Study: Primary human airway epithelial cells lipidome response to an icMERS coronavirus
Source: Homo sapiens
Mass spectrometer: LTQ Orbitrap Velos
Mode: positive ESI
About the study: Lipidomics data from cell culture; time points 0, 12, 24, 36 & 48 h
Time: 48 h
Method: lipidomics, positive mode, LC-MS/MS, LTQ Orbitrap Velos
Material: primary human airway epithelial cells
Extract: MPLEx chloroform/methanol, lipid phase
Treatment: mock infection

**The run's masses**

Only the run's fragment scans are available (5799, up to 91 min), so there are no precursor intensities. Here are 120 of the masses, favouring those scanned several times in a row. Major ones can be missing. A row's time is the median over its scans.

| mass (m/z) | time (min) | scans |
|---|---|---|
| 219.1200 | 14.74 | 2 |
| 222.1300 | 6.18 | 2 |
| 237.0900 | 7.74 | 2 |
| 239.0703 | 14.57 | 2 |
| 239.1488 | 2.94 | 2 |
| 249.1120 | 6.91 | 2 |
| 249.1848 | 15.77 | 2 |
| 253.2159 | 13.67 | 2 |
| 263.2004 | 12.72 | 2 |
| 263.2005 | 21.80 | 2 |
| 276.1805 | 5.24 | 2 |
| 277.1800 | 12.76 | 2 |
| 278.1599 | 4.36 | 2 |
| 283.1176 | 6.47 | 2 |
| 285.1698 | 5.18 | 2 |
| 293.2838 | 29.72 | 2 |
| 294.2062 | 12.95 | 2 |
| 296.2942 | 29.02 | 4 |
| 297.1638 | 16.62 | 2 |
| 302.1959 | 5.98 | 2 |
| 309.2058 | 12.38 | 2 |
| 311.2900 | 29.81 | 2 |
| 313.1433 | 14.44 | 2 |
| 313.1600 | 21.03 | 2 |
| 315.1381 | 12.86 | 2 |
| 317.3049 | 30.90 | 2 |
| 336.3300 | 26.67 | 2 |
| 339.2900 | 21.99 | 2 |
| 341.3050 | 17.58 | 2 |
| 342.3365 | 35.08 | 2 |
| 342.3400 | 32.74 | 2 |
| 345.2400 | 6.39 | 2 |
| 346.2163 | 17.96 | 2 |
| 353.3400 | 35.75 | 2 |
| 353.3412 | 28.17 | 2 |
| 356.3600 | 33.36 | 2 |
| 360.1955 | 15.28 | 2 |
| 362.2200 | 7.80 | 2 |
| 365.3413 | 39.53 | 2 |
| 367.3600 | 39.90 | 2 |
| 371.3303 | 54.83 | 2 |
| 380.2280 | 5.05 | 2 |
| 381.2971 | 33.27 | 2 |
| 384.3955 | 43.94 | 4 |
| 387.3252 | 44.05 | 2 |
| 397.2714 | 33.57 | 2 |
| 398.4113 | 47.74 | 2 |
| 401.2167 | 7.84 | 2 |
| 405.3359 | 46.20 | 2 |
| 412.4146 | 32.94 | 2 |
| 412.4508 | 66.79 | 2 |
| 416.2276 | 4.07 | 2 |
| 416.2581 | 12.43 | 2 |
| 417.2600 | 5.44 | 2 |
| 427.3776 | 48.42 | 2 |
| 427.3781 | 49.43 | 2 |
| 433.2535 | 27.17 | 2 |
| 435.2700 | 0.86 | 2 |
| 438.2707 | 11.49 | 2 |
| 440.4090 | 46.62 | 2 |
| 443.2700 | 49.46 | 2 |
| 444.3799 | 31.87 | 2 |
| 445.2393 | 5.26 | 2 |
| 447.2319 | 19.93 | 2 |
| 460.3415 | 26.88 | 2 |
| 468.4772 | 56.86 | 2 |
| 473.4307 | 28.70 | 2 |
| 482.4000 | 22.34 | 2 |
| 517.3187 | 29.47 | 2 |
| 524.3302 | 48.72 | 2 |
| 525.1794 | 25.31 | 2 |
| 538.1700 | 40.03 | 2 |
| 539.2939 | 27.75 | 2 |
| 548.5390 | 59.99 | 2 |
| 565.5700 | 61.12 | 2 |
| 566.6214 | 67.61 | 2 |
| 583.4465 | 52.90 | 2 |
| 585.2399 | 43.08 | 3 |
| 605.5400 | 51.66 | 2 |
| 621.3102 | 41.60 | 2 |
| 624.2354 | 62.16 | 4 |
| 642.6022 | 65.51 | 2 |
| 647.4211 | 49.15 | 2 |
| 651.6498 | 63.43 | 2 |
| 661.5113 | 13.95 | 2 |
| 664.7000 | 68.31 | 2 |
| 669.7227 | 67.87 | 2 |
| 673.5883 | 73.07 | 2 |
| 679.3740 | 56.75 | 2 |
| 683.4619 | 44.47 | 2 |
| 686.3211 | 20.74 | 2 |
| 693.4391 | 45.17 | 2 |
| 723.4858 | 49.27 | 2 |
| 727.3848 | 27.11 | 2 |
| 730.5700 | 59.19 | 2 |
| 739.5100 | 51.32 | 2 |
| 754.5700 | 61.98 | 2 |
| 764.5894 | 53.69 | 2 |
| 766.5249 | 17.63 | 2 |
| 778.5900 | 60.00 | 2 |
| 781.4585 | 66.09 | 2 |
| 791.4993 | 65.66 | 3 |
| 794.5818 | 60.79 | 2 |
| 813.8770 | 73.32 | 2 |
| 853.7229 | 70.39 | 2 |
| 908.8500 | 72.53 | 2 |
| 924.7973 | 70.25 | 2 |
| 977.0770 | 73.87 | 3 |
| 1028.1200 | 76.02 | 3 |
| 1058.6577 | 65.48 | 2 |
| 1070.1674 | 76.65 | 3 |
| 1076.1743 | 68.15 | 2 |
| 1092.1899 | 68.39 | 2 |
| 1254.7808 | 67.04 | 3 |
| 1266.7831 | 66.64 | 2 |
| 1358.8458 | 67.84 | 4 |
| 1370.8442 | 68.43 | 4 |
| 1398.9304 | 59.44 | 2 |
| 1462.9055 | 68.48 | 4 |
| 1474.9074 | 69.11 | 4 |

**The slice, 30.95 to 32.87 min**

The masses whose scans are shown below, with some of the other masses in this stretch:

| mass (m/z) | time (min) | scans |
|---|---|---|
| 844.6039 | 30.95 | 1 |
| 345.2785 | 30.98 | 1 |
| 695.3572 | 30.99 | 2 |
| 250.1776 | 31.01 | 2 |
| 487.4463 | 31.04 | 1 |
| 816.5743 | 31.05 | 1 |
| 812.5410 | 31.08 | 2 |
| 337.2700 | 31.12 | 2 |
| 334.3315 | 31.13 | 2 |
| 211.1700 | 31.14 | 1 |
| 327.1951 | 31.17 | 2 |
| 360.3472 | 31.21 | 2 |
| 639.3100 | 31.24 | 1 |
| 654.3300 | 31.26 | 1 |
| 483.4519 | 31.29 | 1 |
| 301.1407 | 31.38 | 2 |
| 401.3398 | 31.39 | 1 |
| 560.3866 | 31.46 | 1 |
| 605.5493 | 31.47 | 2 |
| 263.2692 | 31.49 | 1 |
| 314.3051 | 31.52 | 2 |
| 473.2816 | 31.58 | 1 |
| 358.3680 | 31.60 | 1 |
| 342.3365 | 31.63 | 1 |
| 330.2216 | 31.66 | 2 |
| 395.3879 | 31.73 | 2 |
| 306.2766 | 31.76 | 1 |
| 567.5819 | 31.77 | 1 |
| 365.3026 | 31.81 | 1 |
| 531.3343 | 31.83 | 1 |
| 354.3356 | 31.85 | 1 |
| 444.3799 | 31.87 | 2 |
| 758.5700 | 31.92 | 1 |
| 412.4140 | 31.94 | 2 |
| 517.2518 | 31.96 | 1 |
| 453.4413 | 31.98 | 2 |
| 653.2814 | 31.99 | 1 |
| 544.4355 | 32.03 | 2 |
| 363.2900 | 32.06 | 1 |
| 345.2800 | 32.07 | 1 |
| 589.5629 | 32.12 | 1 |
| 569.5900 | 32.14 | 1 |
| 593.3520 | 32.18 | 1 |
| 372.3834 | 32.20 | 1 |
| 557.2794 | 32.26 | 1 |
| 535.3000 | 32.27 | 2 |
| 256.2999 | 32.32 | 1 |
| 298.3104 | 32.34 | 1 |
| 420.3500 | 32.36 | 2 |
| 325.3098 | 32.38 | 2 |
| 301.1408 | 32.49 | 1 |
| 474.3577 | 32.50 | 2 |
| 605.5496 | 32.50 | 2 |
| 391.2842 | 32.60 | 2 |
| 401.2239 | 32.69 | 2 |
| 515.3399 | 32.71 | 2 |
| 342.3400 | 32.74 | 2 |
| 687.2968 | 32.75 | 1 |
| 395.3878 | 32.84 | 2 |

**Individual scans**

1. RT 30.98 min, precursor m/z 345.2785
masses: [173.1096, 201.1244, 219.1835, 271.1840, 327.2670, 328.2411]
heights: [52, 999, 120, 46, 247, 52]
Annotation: Best ion formula, uncertain: C23H37O2+. Much of the strong signal is not assigned to this ion.

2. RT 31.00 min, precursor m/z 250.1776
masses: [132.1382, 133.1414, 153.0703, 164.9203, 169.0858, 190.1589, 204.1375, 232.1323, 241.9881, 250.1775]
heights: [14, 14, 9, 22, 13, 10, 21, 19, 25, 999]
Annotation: Best ion formula, uncertain: C13H25NNaO2+. Another ion of the same compound would help confirm this.

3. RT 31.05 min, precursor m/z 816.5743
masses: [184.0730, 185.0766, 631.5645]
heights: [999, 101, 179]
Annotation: Lipid PS 38:2 (C44H82NO10P, [M+H]+); chains and positions are not fixed.
Peak assignments: 184.0730: C5H15NO4P+ | 631.5645: C41H75O4+

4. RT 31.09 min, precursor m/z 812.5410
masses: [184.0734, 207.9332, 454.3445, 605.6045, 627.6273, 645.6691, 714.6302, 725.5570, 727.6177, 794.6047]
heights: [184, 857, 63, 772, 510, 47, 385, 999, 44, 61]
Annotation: Best ion formula, uncertain: C44H79NO10P+. Much of the strong signal is not assigned to this ion.

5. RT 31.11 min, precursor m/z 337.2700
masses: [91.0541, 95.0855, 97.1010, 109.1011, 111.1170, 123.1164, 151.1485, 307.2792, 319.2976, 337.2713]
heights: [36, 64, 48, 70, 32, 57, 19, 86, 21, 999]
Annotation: Fragments with one fitting formula: 123.1164 C9H15+, 111.1170 C8H15+, 109.1011 C8H13+, 97.1010 C7H13+, 95.0855 C7H11+, 91.0541 C7H7+.

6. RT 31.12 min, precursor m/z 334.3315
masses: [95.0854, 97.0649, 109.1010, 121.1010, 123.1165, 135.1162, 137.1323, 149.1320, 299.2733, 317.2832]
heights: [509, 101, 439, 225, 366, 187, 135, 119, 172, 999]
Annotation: Fragments with one fitting formula: 123.1165 C9H15+, 121.1010 C9H13+, 109.1010 C8H13+, 97.0649 C6H9O+, 95.0854 C7H11+.

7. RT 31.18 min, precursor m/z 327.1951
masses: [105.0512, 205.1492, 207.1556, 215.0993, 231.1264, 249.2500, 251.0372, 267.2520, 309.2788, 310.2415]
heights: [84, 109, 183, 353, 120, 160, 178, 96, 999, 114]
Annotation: Ion formula C21H27O3+; adduct and structure open. This scan alone may not settle the call. Much of the strong signal is not assigned to this ion.

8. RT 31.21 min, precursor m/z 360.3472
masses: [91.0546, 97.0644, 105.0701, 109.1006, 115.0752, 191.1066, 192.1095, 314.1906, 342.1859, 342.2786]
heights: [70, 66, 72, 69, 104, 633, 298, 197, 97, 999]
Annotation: Fragments with one fitting formula: 115.0752 C6H11O2+, 109.1006 C8H13+, 105.0701 C8H9+, 91.0546 C7H7+.

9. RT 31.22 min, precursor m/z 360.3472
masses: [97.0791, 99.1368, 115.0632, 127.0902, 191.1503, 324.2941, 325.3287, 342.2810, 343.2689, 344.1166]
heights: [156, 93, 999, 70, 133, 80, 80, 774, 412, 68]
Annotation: Best ion formula, uncertain: C21H46NO3+.

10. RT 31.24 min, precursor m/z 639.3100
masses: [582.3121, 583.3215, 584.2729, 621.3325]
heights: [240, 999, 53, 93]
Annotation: Best ion formula, uncertain: C44H39N4O+. This scan alone may not settle the call. Much of the strong signal is not assigned to this ion.

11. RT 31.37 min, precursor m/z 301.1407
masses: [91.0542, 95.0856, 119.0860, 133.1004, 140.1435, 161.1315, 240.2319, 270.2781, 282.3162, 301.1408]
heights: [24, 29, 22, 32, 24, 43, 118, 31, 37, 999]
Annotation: Best ion formula, uncertain: C16H22NaO4+.
Peak assignments: 91.0542: C7H7+ | 95.0856: C7H11+ | 119.0860: C9H11+ | 133.1004: C10H13+ | 161.1315: C12H17+ | 301.1408: precursor

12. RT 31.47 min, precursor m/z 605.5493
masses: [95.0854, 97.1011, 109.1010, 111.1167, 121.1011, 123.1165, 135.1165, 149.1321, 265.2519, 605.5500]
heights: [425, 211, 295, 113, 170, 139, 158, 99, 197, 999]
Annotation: C39H73O4+; most likely C39H74O5 as [M+H-H2O]+. No structure assigned.
Peak assignments: 95.0854: C7H11+ | 97.1011: C7H13+ | 109.1010: C8H13+ | 111.1167: C8H15+ | 121.1011: C9H13+ | 123.1165: C9H15+ | 135.1165: C10H15+ | 149.1321: C11H17+ | 265.2519: C18H33O+ | 605.5500: precursor

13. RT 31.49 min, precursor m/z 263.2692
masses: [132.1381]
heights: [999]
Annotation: Best ion formula, uncertain: C14H35N2O2+.
Peak assignments: 132.1381: C7H18NO+

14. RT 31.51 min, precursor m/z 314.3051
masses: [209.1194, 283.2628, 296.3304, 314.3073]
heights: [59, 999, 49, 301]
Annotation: Ion formula C19H40NO2+; adduct and structure open.
Peak assignments: 283.2628: C18H35O2+ | 314.3073: precursor

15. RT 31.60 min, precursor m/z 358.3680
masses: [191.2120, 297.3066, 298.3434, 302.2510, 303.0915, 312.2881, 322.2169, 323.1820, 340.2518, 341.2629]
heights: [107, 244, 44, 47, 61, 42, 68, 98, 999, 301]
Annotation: Best ion formula, uncertain: C22H48NO2+.

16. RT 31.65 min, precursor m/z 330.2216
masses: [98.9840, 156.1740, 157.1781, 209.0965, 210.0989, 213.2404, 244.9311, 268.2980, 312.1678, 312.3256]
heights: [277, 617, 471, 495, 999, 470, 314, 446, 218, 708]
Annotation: Fragments with one fitting formula: 156.1740 C10H22N+.

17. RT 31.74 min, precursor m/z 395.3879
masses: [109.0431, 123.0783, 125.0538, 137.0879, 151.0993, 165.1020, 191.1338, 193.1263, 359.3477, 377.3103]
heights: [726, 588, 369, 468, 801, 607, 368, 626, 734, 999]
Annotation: Ion formula C26H51O2+; adduct and structure open. This scan alone may not settle the call. Much of the strong signal is not assigned to this ion.

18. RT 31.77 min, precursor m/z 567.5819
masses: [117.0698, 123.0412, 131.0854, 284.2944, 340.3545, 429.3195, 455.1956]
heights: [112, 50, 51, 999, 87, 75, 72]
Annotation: Best ion formula, uncertain: C36H75N2O2+.
Peak assignments: 117.0698: C9H9+ | 131.0854: C10H11+ | 284.2944: C18H38NO+

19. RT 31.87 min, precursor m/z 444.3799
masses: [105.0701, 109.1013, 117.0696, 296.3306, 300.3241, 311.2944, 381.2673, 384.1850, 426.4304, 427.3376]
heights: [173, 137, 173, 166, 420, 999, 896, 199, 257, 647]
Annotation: Fragments with one fitting formula: 117.0696 C9H9+, 109.1013 C8H13+, 105.0701 C8H9+.

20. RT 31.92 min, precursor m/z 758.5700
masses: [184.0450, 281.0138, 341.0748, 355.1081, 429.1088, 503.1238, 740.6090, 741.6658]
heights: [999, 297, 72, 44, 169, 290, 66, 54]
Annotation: Best ion formula, uncertain: C42H81NO8P+.

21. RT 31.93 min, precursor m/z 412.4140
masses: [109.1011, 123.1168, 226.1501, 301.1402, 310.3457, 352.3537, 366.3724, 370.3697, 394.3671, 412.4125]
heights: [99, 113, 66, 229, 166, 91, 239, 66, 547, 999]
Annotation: Best ion formula, uncertain: C26H54NO2+.

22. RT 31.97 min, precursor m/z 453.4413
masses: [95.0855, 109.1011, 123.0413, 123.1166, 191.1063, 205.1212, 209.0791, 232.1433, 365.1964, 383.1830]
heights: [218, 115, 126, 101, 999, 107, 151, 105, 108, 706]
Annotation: Best ion formula, uncertain: C28H57N2O2+. Another ion of the same compound would help confirm this.

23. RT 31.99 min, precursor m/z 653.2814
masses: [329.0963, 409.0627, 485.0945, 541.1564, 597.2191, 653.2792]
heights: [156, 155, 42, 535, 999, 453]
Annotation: Formula candidates: C29H49O14S+, score 0.69; C32H45O14+, score 0.30. The first would be C29H48O14S as [M+H]+. If C29H49O14S+: fragment formulas: 597.2191 C25H41O14S+, 541.1564 C21H33O14S+, 485.0945 C17H25O14S+, 329.0963 C25H13O+. Neutral losses: C4H8 to 597.2191.

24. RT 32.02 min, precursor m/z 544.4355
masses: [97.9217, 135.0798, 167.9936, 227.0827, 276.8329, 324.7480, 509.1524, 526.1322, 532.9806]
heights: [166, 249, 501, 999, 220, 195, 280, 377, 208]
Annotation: Best ion formula, uncertain: C34H58NO4+. This scan alone may not settle the call. Much of the strong signal is not assigned to this ion.

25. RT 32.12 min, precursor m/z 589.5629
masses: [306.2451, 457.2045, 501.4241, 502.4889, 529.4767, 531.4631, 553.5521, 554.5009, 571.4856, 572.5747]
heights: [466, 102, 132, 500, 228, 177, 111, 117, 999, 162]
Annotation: Best ion formula, uncertain: C36H74N2NaO2+. Another ion of the same compound would help confirm this. Much of the strong signal is not assigned to this ion.

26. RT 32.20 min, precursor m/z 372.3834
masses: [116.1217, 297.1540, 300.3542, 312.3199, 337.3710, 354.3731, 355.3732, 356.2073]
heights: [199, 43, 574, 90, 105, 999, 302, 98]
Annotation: Best ion formula, uncertain: C23H50NO2+.
Peak assignments: 354.3731: C23H48NO+

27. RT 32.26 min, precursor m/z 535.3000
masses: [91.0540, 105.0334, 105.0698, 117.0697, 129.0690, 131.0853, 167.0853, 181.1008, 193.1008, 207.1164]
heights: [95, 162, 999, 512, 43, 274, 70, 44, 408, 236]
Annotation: Formula candidates: C28H43N2O8+, score 0.28. Fragments with one fitting formula: 131.0853 C10H11+, 117.0697 C9H9+, 105.0698 C8H9+, 91.0540 C7H7+.

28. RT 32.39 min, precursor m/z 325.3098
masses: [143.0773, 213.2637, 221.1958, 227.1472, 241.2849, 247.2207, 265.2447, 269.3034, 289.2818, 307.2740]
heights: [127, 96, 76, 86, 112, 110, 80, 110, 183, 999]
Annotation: Ion formula C21H41O2+; adduct and structure open. This scan alone may not settle the call. Much of the strong signal is not assigned to this ion.

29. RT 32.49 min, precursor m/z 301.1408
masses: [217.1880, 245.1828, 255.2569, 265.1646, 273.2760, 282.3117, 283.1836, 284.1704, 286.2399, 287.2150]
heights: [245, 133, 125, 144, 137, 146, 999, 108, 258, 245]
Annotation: Neutral losses: HCl to 265.1646.

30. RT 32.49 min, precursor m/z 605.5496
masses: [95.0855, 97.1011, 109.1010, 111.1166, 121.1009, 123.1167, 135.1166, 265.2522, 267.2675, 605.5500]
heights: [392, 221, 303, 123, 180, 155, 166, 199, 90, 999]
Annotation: Ion formula C39H73O4+; adduct and structure open.
Peak assignments: 95.0855: C7H11+ | 97.1011: C7H13+ | 109.1010: C8H13+ | 111.1166: C8H15+ | 121.1009: C9H13+ | 123.1167: C9H15+ | 135.1166: C10H15+ | 265.2522: C18H33O+ | 267.2675: C18H35O+ | 605.5500: precursor

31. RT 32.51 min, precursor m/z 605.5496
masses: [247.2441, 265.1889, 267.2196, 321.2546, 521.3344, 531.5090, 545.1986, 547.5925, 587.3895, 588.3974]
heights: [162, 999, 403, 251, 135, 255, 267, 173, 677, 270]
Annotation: Ion formula C39H73O4+; adduct and structure open. This scan alone may not settle the call. Much of the strong signal is not assigned to this ion.

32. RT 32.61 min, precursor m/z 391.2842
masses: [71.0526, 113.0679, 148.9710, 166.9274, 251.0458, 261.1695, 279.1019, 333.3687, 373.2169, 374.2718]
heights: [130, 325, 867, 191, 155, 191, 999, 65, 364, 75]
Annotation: Best ion formula, uncertain: C24H39O4+. This scan alone may not settle the call. Much of the strong signal is not assigned to this ion.

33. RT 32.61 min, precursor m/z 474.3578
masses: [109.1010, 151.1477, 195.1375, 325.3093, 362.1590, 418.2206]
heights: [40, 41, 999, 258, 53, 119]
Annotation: Best ion formula, uncertain: C29H48NO4+.
Peak assignments: 109.1010: C8H13+ | 151.1477: C11H19+ | 195.1375: C12H19O2+ | 325.3093: C21H41O2+

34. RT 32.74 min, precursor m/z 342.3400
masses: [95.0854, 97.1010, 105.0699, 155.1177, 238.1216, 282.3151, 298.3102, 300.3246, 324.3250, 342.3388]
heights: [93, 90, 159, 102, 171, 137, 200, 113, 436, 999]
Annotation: Fragments with one fitting formula: 105.0699 C8H9+, 97.1010 C7H13+, 95.0854 C7H11+.

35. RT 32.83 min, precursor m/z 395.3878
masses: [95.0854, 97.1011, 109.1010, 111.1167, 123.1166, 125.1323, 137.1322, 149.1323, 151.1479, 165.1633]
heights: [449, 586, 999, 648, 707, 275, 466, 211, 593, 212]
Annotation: C26H51O2+; most likely C26H50O2 as [M+H]+. No structure assigned.
Peak assignments: 95.0854: C7H11+ | 97.1011: C7H13+ | 109.1010: C8H13+ | 111.1167: C8H15+ | 123.1166: C9H15+ | 125.1323: C9H17+ | 137.1322: C10H17+ | 149.1323: C11H17+ | 151.1479: C11H19+ | 165.1633: C12H21+

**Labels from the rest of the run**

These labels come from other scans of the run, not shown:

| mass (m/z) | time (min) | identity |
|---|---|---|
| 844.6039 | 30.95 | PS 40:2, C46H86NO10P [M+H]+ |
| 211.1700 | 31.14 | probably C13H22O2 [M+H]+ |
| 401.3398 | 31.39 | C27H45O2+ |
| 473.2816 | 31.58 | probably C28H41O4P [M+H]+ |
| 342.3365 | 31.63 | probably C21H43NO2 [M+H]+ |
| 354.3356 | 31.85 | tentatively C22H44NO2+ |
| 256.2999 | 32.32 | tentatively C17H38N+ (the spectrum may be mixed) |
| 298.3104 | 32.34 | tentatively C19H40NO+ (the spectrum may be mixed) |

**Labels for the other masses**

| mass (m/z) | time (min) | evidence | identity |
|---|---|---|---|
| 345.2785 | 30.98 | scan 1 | tentatively C23H37O2+ (the spectrum may be mixed) |
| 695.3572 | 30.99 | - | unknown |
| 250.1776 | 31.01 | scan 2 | tentatively C13H25NNaO2+ |
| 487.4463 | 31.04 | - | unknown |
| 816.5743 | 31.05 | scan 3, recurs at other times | PS 38:2, C44H82NO10P [M+H]+ (perhaps background, or a peak's tail) |
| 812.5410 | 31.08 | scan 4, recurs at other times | tentatively C44H79NO10P+ (the spectrum may be mixed) (perhaps background, or a peak's tail) |
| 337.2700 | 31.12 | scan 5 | unknown |
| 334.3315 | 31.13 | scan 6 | unknown |
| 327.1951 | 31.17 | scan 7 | probably C21H27O3+ (the spectrum may be mixed) |
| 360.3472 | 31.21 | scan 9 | tentatively C21H46NO3+ |
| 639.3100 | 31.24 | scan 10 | tentatively C44H39N4O+ (the spectrum may be mixed) |
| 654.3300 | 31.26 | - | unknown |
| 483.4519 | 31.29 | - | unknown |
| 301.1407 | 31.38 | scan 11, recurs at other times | tentatively C16H22NaO4+ (perhaps background, or a peak's tail) |
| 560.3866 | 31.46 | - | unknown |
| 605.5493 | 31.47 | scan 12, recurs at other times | probably C39H74O5 [M+H-H2O]+ (perhaps background, or a peak's tail) |
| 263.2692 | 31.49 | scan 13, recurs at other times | tentatively C14H35N2O2+ (perhaps background, or a peak's tail) |
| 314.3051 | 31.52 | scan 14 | C19H40NO2+ |
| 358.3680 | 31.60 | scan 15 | tentatively C22H48NO2+ |
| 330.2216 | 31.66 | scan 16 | unknown |
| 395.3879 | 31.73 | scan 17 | probably C26H51O2+ (the spectrum may be mixed) |
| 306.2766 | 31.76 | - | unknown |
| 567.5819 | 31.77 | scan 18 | tentatively C36H75N2O2+ |
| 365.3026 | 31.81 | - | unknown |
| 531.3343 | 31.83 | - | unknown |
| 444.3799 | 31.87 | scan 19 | unknown |
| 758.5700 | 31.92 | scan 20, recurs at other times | tentatively C42H81NO8P+ (perhaps background, or a peak's tail) |
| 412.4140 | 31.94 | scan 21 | tentatively C26H54NO2+ |
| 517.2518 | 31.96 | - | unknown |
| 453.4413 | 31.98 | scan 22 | tentatively C28H57N2O2+ |
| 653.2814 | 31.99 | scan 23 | unknown |
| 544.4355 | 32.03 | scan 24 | tentatively C34H58NO4+ (the spectrum may be mixed) |
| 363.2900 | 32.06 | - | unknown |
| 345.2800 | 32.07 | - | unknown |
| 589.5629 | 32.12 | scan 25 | tentatively C36H74N2NaO2+ (the spectrum may be mixed) |
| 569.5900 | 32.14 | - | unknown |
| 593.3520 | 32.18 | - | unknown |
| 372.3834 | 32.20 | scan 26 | tentatively C23H50NO2+ |
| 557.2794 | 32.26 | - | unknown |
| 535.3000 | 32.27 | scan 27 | unknown |
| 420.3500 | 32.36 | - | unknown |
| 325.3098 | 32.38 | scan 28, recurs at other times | probably C21H41O2+ (the spectrum may be mixed) (perhaps background, or a peak's tail) |
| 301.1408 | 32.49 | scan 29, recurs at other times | unknown (perhaps background, or a peak's tail) |
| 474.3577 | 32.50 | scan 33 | tentatively C29H48NO4+ |
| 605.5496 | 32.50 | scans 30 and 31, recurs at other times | C39H73O4+ (perhaps background, or a peak's tail) |
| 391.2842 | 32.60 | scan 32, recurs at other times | tentatively C24H39O4+ (the spectrum may be mixed) (perhaps background, or a peak's tail) |
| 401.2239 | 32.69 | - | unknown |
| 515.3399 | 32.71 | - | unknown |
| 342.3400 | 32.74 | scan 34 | unknown |
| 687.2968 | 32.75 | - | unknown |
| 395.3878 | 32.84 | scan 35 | probably C26H50O2 [M+H]+ |